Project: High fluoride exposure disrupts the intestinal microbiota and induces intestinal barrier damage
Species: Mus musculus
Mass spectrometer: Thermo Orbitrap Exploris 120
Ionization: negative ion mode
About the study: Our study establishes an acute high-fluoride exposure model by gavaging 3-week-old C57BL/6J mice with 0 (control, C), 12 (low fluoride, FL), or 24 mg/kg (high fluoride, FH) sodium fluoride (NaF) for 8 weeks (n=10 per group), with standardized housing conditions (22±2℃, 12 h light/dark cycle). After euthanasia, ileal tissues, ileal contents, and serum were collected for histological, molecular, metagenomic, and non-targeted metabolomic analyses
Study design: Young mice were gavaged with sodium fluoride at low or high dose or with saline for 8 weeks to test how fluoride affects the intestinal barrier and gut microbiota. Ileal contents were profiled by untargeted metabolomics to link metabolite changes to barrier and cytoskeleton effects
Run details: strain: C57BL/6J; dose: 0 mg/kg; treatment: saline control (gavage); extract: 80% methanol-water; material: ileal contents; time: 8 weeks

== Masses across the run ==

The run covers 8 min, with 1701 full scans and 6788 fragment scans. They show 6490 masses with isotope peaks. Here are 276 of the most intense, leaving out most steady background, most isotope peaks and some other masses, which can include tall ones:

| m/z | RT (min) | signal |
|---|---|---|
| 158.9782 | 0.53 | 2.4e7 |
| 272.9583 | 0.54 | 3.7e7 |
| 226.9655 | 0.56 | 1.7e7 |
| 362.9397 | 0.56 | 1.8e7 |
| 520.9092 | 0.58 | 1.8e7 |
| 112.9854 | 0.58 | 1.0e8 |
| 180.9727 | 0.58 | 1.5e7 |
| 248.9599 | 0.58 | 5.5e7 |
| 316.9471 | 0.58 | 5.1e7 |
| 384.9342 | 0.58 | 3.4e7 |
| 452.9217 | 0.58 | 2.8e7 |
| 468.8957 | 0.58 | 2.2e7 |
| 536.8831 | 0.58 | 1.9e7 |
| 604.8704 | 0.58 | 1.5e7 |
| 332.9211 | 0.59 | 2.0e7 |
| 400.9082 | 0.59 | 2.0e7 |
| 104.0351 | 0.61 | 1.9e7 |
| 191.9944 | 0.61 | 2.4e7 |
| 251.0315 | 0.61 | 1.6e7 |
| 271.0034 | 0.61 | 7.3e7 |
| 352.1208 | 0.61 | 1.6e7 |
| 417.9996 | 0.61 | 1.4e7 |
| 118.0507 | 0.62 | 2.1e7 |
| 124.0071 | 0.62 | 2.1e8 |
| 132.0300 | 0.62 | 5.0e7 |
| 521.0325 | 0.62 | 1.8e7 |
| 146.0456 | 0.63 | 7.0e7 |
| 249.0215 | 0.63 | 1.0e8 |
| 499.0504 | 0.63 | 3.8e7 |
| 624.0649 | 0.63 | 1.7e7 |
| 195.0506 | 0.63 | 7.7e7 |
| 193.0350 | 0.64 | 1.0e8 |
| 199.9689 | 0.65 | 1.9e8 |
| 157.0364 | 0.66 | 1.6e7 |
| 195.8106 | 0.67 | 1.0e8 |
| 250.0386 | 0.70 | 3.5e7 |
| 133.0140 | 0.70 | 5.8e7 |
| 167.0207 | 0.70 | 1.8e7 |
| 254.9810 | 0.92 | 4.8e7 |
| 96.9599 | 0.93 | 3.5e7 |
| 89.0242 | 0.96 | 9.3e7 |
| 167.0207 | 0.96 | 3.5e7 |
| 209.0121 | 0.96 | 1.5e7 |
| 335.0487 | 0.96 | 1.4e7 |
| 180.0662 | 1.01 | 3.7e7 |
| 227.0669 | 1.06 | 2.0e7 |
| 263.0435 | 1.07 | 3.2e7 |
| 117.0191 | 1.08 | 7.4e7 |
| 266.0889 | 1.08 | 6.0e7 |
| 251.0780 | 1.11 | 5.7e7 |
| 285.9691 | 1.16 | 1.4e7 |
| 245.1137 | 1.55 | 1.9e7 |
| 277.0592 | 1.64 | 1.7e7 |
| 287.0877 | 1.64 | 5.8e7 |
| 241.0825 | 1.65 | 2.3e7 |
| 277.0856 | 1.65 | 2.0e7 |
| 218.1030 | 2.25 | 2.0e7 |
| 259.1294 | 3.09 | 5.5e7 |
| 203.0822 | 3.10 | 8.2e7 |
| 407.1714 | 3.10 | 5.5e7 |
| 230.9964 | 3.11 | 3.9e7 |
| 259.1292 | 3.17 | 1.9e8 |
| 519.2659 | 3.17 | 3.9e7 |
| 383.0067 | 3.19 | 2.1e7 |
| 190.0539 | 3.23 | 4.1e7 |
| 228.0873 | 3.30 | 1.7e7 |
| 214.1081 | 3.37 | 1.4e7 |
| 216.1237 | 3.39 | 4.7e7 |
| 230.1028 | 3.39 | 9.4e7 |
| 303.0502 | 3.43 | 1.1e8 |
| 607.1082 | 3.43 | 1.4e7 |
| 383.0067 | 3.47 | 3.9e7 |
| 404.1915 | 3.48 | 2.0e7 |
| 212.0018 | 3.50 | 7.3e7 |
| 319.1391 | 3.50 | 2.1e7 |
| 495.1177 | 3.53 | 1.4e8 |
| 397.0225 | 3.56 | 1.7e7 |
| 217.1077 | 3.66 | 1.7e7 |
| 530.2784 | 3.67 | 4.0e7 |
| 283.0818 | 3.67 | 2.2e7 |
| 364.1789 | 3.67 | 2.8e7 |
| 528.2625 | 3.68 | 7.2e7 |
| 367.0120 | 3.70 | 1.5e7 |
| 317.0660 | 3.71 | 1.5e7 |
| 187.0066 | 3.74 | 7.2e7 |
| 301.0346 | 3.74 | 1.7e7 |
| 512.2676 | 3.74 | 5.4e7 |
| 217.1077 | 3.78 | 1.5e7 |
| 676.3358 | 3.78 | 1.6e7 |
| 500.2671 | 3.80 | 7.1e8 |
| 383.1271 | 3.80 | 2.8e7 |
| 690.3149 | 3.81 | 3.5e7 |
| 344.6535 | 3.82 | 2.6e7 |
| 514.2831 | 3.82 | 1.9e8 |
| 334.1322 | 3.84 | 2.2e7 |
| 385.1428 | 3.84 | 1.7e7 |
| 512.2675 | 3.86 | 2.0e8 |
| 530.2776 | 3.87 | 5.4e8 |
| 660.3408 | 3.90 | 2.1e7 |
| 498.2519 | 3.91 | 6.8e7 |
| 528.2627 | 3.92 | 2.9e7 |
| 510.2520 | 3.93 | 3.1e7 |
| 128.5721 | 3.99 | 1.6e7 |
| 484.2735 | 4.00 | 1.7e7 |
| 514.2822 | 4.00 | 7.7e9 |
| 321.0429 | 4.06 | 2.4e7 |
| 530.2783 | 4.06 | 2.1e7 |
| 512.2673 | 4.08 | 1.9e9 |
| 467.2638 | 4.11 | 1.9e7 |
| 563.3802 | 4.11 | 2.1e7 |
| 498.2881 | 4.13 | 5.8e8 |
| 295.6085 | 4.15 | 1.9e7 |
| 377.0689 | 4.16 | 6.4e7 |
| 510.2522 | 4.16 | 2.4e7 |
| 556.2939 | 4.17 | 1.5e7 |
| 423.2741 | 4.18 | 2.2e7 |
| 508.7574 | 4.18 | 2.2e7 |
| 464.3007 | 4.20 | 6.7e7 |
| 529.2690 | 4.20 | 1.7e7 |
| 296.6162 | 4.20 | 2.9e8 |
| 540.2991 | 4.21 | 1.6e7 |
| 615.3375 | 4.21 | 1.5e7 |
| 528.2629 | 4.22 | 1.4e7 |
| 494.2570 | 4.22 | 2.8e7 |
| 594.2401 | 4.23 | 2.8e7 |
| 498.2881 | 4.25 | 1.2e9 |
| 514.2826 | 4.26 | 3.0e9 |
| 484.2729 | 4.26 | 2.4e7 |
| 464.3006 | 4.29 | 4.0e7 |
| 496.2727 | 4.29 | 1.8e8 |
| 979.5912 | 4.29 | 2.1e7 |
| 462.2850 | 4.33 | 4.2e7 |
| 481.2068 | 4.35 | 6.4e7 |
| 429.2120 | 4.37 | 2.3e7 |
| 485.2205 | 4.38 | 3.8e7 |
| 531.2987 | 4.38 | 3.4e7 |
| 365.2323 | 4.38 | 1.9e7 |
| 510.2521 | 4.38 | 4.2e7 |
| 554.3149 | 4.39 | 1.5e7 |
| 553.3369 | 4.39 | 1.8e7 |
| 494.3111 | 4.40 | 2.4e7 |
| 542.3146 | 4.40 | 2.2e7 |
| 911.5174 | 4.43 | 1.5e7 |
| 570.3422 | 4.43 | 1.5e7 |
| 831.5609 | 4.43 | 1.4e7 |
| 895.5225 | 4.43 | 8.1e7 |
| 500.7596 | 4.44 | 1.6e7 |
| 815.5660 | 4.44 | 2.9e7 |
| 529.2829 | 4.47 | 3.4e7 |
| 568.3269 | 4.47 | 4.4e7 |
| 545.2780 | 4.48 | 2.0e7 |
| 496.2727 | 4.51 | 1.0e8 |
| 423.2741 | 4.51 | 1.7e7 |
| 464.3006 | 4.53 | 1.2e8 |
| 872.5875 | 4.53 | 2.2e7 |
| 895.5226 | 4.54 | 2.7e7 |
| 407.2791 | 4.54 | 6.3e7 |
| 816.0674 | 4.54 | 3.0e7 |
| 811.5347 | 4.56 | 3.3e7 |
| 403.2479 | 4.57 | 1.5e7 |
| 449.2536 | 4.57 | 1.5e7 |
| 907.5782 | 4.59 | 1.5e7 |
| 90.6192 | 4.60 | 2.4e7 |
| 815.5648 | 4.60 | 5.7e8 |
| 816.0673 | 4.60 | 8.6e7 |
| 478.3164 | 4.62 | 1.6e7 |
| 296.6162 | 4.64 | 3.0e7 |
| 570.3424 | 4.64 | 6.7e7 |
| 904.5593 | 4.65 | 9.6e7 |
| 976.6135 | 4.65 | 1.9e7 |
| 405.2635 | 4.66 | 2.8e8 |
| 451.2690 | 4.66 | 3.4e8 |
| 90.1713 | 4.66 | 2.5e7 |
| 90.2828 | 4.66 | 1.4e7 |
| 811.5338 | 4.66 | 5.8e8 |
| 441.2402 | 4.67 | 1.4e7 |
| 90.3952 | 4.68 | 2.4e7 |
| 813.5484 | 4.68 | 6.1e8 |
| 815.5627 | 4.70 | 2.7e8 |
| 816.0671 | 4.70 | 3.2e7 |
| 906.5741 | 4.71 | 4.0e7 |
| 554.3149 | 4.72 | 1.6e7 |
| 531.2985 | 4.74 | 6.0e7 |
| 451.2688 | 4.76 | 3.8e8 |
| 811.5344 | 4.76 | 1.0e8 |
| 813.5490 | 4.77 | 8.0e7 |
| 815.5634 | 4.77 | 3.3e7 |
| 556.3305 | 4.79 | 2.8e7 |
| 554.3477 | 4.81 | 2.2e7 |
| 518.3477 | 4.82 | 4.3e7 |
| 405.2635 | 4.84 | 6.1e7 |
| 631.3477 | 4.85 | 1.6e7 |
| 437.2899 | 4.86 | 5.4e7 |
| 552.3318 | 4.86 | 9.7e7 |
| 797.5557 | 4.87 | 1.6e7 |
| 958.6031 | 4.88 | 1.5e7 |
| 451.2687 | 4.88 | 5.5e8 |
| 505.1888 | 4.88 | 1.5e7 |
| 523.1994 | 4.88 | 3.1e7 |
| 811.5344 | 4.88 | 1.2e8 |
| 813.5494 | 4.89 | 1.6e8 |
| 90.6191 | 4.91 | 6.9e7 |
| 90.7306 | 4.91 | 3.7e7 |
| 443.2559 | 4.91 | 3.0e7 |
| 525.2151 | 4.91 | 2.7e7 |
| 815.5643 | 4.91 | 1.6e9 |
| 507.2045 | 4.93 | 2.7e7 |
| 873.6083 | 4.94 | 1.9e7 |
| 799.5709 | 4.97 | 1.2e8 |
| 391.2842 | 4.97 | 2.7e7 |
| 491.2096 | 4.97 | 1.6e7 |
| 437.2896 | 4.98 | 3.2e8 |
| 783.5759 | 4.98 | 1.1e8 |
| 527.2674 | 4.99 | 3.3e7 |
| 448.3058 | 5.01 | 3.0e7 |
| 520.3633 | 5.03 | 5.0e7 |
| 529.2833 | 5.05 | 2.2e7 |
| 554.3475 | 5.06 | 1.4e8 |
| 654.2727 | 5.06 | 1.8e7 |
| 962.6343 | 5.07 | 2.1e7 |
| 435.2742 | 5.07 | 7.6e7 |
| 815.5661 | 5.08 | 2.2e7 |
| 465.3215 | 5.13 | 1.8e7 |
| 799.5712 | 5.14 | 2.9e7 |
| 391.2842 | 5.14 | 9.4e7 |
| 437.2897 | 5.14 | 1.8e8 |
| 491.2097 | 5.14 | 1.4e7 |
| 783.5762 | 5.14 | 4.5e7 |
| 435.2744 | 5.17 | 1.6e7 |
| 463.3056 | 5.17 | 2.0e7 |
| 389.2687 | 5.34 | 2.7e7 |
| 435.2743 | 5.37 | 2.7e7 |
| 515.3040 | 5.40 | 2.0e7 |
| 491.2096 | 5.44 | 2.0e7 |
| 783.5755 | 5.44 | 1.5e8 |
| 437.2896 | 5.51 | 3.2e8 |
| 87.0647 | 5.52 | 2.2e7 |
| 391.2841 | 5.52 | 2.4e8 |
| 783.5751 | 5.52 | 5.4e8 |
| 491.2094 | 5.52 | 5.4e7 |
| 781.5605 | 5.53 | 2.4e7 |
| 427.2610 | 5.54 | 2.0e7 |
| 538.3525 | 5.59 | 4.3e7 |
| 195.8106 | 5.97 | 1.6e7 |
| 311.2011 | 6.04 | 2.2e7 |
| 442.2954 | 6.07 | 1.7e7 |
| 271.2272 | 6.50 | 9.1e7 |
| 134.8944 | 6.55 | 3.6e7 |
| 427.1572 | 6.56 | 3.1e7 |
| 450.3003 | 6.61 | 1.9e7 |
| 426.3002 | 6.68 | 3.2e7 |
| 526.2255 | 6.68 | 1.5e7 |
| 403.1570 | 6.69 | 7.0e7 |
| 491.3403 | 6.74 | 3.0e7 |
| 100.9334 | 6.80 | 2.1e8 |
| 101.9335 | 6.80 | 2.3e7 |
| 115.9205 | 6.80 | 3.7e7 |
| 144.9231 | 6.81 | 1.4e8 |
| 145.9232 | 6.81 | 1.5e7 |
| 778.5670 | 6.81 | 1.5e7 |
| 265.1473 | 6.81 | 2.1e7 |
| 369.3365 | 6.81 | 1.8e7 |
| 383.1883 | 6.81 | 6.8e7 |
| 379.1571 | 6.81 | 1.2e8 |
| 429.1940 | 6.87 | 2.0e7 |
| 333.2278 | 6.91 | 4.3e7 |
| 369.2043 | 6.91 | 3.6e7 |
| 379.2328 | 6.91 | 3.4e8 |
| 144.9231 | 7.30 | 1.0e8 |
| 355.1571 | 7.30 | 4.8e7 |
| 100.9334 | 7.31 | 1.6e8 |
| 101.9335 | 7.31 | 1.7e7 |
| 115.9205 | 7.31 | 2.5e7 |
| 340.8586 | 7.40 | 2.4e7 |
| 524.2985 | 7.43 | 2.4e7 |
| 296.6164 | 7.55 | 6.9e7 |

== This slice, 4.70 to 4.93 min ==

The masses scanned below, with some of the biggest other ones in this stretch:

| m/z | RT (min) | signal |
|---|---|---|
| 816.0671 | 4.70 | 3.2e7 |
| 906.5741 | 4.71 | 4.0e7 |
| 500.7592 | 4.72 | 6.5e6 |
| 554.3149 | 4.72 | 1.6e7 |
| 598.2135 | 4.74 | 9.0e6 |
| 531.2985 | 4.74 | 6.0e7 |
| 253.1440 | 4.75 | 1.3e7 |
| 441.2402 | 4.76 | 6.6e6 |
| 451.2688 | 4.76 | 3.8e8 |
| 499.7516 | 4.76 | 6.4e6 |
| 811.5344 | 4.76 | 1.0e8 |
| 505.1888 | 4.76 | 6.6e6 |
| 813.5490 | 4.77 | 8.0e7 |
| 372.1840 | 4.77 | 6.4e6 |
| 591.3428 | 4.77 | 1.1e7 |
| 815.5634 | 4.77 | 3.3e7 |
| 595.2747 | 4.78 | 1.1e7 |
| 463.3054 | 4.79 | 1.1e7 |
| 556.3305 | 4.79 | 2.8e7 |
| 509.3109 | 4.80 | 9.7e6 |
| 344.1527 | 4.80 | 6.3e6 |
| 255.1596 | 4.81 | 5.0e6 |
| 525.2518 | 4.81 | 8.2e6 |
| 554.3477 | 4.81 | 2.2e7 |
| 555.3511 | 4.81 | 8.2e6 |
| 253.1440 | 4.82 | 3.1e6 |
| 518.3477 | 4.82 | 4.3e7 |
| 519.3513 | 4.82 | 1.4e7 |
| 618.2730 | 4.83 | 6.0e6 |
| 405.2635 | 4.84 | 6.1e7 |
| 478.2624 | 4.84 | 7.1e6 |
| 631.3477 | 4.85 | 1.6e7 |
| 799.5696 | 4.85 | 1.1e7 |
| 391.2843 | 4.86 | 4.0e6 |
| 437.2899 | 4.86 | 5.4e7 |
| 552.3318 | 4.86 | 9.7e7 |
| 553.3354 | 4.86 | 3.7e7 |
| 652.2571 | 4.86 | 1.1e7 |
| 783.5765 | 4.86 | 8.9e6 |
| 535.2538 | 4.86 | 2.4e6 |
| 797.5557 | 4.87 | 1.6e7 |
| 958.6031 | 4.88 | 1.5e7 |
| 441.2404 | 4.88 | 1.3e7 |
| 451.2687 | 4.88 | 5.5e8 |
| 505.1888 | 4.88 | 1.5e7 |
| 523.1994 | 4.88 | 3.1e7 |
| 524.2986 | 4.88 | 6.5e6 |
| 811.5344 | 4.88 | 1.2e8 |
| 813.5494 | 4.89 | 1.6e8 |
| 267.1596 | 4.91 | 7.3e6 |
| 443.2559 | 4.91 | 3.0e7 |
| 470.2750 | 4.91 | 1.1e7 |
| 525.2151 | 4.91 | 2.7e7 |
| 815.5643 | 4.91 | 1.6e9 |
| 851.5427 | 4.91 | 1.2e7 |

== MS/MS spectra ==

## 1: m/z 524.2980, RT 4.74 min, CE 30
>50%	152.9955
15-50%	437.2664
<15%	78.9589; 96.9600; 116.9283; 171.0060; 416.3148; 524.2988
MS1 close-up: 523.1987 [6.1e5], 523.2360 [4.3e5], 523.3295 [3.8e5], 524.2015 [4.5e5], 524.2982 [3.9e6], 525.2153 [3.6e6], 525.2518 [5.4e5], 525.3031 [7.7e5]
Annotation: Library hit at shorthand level: LPS 18:0 | C24H48NO9P | [M-H]-. Belongs to lysophosphatidylserine.
Peaks:
  78.9589: O3P-
  152.9955: C3H6O5P-
  171.0060: C3H8O6P-
  437.2664: C21H42O7P- loss of C3H5NO2
  524.2988: precursor

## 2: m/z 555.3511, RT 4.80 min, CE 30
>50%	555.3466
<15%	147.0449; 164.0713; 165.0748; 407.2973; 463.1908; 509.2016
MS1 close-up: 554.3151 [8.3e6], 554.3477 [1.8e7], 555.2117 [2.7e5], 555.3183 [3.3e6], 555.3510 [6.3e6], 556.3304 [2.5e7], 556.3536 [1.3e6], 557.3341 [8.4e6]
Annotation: Likely Phe-CA, CC(CCC(=O)NC(Cc1ccccc1)C(=O)O)C1CCC2C3C(O)CC4CC(O)CCC4(C)C3CC(O)C12C or a close isomer (C33H49NO6, [M-H]-). Confidence 0.84. Likely class: Steroids and steroid derivatives. What was isolated is the M+1 isotope of that ion.

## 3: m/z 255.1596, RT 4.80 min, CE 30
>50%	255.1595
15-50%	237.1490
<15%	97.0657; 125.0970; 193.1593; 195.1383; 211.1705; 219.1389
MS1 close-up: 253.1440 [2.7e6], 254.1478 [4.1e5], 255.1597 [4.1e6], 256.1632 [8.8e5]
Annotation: Ion C14H23O4-, likely [M-H]- of C14H24O4; structure open. Confidence 0.98. Likely class: Fatty Acyls.
Peaks:
  97.0657: C6H9O-
  125.0970: C8H13O-
  193.1593: C13H21O- loss of CH2O3
  211.1705: C13H23O2- loss of CO2
  237.1490: C14H21O3- loss of H2O
  255.1595: precursor

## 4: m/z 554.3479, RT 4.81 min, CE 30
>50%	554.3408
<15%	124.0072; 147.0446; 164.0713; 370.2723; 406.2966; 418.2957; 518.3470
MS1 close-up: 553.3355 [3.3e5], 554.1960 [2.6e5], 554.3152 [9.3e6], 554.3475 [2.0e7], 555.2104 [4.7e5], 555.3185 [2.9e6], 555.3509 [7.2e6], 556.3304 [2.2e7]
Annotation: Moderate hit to Phe-gMCA, CC(CCC(=O)NC(Cc1ccccc1)C(=O)O)C1CCC2C3C(O)C(O)C4CC(O)CCC4(C)C3CCC12C; C33H49NO6 as [M-H]-. The formula is firmer than the structure.
Peaks:
  147.0446: C9H7O2-
  164.0713: C9H10NO2-
  406.2966: C24H40NO4-
  418.2957: C25H40NO4-

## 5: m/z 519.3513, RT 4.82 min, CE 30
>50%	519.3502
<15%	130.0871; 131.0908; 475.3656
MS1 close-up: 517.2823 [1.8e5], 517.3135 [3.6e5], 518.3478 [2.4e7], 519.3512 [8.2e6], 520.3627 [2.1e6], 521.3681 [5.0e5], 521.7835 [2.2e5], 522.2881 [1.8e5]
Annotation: Ion C30H48NO6-, likely [M-H]- of C30H49NO6; structure open. Confidence 0.91. Likely class: Steroids and steroid derivatives. What was isolated is the M+1 isotope of that ion.

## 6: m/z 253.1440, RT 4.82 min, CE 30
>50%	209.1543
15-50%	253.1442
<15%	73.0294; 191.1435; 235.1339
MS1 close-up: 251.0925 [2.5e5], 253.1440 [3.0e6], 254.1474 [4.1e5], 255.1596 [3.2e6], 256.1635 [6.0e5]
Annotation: Ion C14H21O4-, likely [M-H]- of C14H22O4; structure open. Confidence 0.99.
Candidates for C14H22O4 [M-H]-, with the chance of each:
  6-methyl-2-(4-methylpent-3-enyl)hept-2-enedioic acid, CC(C)=CCCC(=CCCC(C)C(=O)O)C(=O)O 0.09
  CC(=CCCC(C)C(=O)O)CCC=C(C)C(=O)O (in silico) 0.09
  2,4,7,9-tetramethyldeca-2,8-dienedioic acid, CC(=CC(C)CCC(C)C=C(C)C(=O)O)C(=O)O 0.04
  not listed 0.78
Peaks:
  73.0294: C3H5O2-
  191.1435: C13H19O- loss of CH2O3
  209.1543: C13H21O2- loss of CO2
  253.1442: precursor

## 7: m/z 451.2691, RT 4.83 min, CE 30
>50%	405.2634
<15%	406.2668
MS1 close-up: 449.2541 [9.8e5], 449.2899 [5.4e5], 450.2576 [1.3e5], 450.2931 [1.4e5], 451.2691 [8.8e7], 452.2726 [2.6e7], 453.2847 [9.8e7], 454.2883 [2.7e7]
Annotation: Composition C25H39O7-; not identified further. Confidence 1.00. Likely class: Steroids and steroid derivatives.
Peaks:
  405.2634: C24H37O5- loss of CH2O2

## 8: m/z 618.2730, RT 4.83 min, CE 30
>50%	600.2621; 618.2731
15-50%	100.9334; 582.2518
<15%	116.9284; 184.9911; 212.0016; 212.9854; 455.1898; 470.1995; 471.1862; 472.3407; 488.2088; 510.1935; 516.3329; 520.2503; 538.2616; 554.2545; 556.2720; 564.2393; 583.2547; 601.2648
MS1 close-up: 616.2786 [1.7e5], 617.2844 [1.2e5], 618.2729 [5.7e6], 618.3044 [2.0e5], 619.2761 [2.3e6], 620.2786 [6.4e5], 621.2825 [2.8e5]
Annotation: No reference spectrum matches. Formula candidates: C32H44NO9S- 0.86; C35H41ClN3O5- 0.10. Top candidate: [M-H]- of C32H45NO9S. Under C32H44NO9S-: assigned ions: 600.2621 C32H42NO8S-, 582.2518 C32H40NO7S-, 556.2720 C31H42NO6S-, 538.2616 C31H40NO5S-, 470.1995 C26H32NO5S-, 455.1898 C26H31O5S-, 212.9854 C8H5O5S-, 212.0016 C8H6NO4S-. Mass differences fit H2O to 600.2621, 2 H2O to 582.2518.

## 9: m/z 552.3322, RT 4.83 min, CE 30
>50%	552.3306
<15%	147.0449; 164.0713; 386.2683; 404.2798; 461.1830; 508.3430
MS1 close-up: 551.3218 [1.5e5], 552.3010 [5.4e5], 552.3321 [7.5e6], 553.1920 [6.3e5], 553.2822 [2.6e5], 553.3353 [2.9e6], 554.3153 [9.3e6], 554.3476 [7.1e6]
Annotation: Composition C33H46NO6-; not identified further. Confidence 1.00. Likely class: Steroids and steroid derivatives.
Peaks:
  147.0449: C9H7O2-
  164.0713: C9H10NO2-
  386.2683: C24H36NO3-
  404.2798: C24H38NO4-
  508.3430: C32H46NO4- loss of CO2
  552.3306: precursor

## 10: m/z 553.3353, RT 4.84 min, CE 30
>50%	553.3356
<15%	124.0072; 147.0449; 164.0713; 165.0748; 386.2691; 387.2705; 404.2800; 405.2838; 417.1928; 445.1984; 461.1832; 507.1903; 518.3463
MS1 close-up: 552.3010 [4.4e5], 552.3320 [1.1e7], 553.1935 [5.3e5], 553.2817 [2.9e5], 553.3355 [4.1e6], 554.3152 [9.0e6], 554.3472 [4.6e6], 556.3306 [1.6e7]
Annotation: Ion C33H46NO6-, likely [M-H]- of C33H47NO6; structure open. Confidence 0.92. Likely class: Steroids and steroid derivatives. What was isolated is the M+1 isotope of that ion.

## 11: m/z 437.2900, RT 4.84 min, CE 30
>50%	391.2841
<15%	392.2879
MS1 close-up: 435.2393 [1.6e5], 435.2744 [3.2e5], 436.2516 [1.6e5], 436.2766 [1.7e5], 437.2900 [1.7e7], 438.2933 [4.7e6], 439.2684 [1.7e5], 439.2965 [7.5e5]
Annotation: Composition C25H41O6-; not identified further. Confidence 1.00. Likely class: Steroids and steroid derivatives.
Peaks:
  391.2841: C24H39O4- loss of CH2O2

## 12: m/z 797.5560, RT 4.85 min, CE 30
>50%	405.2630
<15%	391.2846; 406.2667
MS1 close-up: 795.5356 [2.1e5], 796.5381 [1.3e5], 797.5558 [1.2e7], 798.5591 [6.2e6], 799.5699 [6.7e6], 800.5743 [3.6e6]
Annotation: Best ion formula, uncertain: C48H77O9-. Confidence 0.54.
Peaks:
  391.2846: C24H39O4-
  405.2630: C24H37O5-

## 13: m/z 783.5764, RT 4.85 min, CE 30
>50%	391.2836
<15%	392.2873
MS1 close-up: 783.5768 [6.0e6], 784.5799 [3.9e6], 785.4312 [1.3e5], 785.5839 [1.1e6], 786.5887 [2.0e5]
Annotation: Appears at about the same time as scan 11, and together they fit one molecule, C24H40O4, as [M+HCOO]- there and [2M-H]- here. The ion is then C48H79O8-.
Peaks:
  391.2836: C24H39O4-

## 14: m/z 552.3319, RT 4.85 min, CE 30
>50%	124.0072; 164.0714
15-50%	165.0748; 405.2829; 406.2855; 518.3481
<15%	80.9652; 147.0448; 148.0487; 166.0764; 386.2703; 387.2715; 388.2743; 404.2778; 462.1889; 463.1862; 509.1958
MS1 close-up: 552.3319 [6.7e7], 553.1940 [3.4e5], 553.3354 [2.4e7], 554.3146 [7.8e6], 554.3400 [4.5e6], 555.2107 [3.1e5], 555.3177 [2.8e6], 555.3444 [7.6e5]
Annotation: Best ion formula, uncertain: C33H46NO6-.

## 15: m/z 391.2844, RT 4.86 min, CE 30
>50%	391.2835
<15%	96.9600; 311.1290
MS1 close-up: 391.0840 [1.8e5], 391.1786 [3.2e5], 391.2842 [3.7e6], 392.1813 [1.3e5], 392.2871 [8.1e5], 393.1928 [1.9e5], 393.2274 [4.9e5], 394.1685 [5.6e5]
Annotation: Appears at about the same time as scan 11, and together they fit one molecule, C24H40O4, as [M+HCOO]- there and [M-H]- here. The ion is then C24H39O4-.

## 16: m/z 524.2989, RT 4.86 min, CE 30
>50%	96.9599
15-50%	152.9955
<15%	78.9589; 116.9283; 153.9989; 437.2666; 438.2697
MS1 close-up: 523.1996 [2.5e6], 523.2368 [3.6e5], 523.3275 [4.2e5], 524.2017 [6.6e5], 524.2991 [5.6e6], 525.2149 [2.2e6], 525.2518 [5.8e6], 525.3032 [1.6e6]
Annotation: Composition C24H47NO9P-; not identified further. Some main peaks are unassigned, so the spectrum may be mixed.

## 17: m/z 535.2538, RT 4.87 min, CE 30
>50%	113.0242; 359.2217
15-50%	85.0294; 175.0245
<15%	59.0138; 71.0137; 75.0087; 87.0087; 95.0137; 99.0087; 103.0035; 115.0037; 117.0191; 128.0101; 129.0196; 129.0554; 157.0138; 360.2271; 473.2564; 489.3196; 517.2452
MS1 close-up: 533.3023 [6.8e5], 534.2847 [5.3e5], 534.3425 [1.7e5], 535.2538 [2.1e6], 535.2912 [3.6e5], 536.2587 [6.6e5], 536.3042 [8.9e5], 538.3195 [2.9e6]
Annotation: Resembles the [M-H]- spectrum of estradiol 3-glucuronide (CC12CCC3c4ccc(OC5OC(C(=O)O)C(O)C(O)C5O)cc4CCC3C1CCC2O, m/z 447.2024); the precursor differs by +C4H8O2. Formula C28H40O10, [M-H]-. The link is tentative.
Peaks:
  59.0138: C2H3O2-
  71.0137: C3H3O2-
  75.0087: C2H3O3-
  85.0294: C4H5O2-
  87.0087: C3H3O3-
  95.0137: C5H3O2-
  99.0087: C4H3O3-
  103.0035: C3H3O4-
  113.0242: C5H5O3-
  115.0037: C4H3O4-
  117.0191: C4H5O4-
  129.0196: C5H5O4-
  157.0138: C6H5O5-
  175.0245: C6H7O6-
  359.2217: C22H31O4-

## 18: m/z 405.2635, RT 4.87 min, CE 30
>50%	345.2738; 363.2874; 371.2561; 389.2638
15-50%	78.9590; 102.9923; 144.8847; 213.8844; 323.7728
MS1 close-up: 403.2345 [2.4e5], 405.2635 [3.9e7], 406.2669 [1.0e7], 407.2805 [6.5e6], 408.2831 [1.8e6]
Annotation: Best ion formula, uncertain: C24H37O5-. This scan alone may not settle the call. Some main peaks are unassigned, so the spectrum may be mixed.

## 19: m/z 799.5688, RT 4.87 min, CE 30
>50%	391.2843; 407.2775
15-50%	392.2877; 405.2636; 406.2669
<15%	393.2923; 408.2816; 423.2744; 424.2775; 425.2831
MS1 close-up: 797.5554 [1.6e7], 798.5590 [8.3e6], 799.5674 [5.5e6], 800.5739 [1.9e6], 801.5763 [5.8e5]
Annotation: Best ion formula, uncertain: C48H79O9-.

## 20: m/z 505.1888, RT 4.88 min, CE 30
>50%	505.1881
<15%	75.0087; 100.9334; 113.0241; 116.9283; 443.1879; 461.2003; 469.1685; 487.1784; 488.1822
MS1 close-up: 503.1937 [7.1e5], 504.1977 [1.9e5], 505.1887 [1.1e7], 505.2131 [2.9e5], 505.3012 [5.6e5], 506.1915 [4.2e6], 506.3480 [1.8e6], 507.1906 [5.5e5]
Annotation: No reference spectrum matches. No formula scored well. Mass differences fit H2O to 487.1784, 2 H2O to 469.1685.

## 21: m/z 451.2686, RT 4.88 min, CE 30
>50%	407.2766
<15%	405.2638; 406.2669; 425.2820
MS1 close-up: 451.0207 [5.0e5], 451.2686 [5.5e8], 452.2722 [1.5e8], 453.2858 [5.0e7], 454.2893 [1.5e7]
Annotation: Elutes with scan 18, and the two masses fit one molecule, C24H38O5, as [M-H]- there and [M+HCOO]- here. So this ion is probably C25H39O7-.

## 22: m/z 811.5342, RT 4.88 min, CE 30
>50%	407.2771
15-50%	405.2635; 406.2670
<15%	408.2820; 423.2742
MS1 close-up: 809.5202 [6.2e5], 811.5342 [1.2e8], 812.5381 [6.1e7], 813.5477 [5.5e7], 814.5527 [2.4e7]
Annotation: Elutes with scan 7, and the two masses fit one molecule, C24H38O5, as [M+HCOO]- there and [2M-H]- here. So this ion is probably C48H75O10-.

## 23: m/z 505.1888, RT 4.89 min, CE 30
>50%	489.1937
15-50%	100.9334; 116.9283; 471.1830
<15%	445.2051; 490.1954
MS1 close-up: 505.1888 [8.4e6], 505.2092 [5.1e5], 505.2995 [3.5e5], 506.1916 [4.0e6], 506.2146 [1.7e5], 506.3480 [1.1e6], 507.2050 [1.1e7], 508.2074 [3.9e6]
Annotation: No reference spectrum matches. Formula candidates: C29H30ClN2O4- 0.15.

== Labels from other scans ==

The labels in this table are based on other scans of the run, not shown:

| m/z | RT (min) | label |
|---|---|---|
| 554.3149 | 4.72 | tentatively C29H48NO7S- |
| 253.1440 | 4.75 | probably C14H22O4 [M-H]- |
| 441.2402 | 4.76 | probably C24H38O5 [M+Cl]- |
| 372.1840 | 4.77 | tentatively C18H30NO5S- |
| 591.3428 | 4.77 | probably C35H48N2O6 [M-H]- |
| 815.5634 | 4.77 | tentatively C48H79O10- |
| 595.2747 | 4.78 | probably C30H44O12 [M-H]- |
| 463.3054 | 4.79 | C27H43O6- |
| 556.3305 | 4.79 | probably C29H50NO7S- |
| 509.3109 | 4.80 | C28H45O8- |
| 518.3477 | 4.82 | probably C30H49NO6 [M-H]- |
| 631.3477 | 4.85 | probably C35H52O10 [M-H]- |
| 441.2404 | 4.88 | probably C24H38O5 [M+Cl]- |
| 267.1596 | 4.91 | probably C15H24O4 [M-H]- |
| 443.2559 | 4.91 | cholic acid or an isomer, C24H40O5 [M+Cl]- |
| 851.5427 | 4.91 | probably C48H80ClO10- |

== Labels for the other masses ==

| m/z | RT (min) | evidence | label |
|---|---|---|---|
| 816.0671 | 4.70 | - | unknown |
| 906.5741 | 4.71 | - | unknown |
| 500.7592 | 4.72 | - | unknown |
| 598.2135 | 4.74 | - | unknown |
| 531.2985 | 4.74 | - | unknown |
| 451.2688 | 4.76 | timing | probably [M+HCOO]- of the molecule that gives 441.2402 (C24H38O5) |
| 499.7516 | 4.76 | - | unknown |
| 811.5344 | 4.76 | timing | probably [2M-H]- of the molecule that gives 441.2402 (C24H38O5) |
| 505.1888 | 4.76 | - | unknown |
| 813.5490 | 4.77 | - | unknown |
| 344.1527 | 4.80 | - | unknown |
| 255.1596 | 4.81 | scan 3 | probably C14H24O4 [M-H]- |
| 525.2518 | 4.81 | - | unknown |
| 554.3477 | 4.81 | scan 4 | tentatively Phe-gMCA or an isomer, C33H49NO6 [M-H]- |
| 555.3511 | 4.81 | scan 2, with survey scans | probably an isotope peak of 554.3477 |
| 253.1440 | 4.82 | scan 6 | probably C14H22O4 [M-H]- |
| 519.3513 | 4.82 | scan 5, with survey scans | probably an isotope peak of 518.3477 |
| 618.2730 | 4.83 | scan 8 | unknown |
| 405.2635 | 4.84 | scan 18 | tentatively C24H37O5- (the spectrum may be mixed) |
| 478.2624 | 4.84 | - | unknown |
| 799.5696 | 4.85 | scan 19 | tentatively C48H79O9- |
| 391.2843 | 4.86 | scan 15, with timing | probably [M-H]- of the molecule that gives 437.2899 (C24H40O4) |
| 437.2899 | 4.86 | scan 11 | C25H41O6-, which with 391.2843 and 783.5765 fits [M+HCOO]- of C24H40O4 |
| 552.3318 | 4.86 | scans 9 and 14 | C33H46NO6- |
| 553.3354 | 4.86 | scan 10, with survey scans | probably an isotope peak of 552.3318 |
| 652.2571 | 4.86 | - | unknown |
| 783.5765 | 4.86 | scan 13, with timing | probably [2M-H]- of the molecule that gives 437.2899 (C24H40O4) |
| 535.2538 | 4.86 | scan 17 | probably C28H40O10 [M-H]- |
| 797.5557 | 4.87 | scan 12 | tentatively C48H77O9- |
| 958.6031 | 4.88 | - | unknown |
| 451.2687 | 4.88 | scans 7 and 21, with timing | probably [M+HCOO]- of the molecule that gives 441.2404 (C24H38O5) |
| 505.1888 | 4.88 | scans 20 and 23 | unknown |
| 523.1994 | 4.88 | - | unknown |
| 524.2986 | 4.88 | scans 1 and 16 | putatively LPS 18:0, C24H48NO9P [M-H]- |
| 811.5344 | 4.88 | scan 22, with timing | probably [2M-H]- of the molecule that gives 441.2404 (C24H38O5) |
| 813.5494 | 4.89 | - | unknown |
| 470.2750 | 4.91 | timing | probably [M+NO3]- of the molecule that gives 443.2559 (cholic acid or an isomer) |
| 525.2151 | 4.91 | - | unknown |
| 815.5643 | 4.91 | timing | probably [2M-H]- of the molecule that gives 443.2559 (cholic acid or an isomer) |

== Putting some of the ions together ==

- At 4.76 min, 3 masses probably come from one molecule, C24H38O5: 441.2402 [M+Cl]-, 451.2688 [M+HCOO]- and 811.5344 [2M-H]-.
- At 4.86 min, 3 masses probably come from one molecule, C24H40O4: 437.2899 [M+HCOO]-, 391.2843 [M-H]- and 783.5765 [2M-H]-.
- At 4.88 min, 3 masses probably come from one molecule, C24H38O5: 441.2404 [M+Cl]-, 451.2687 [M+HCOO]- and 811.5344 [2M-H]-.
- At 4.91 min, 3 masses probably come from one molecule, cholic acid or an isomer (C24H40O5): 443.2559 [M+Cl]-, 470.2750 [M+NO3]- and 815.5643 [2M-H]-.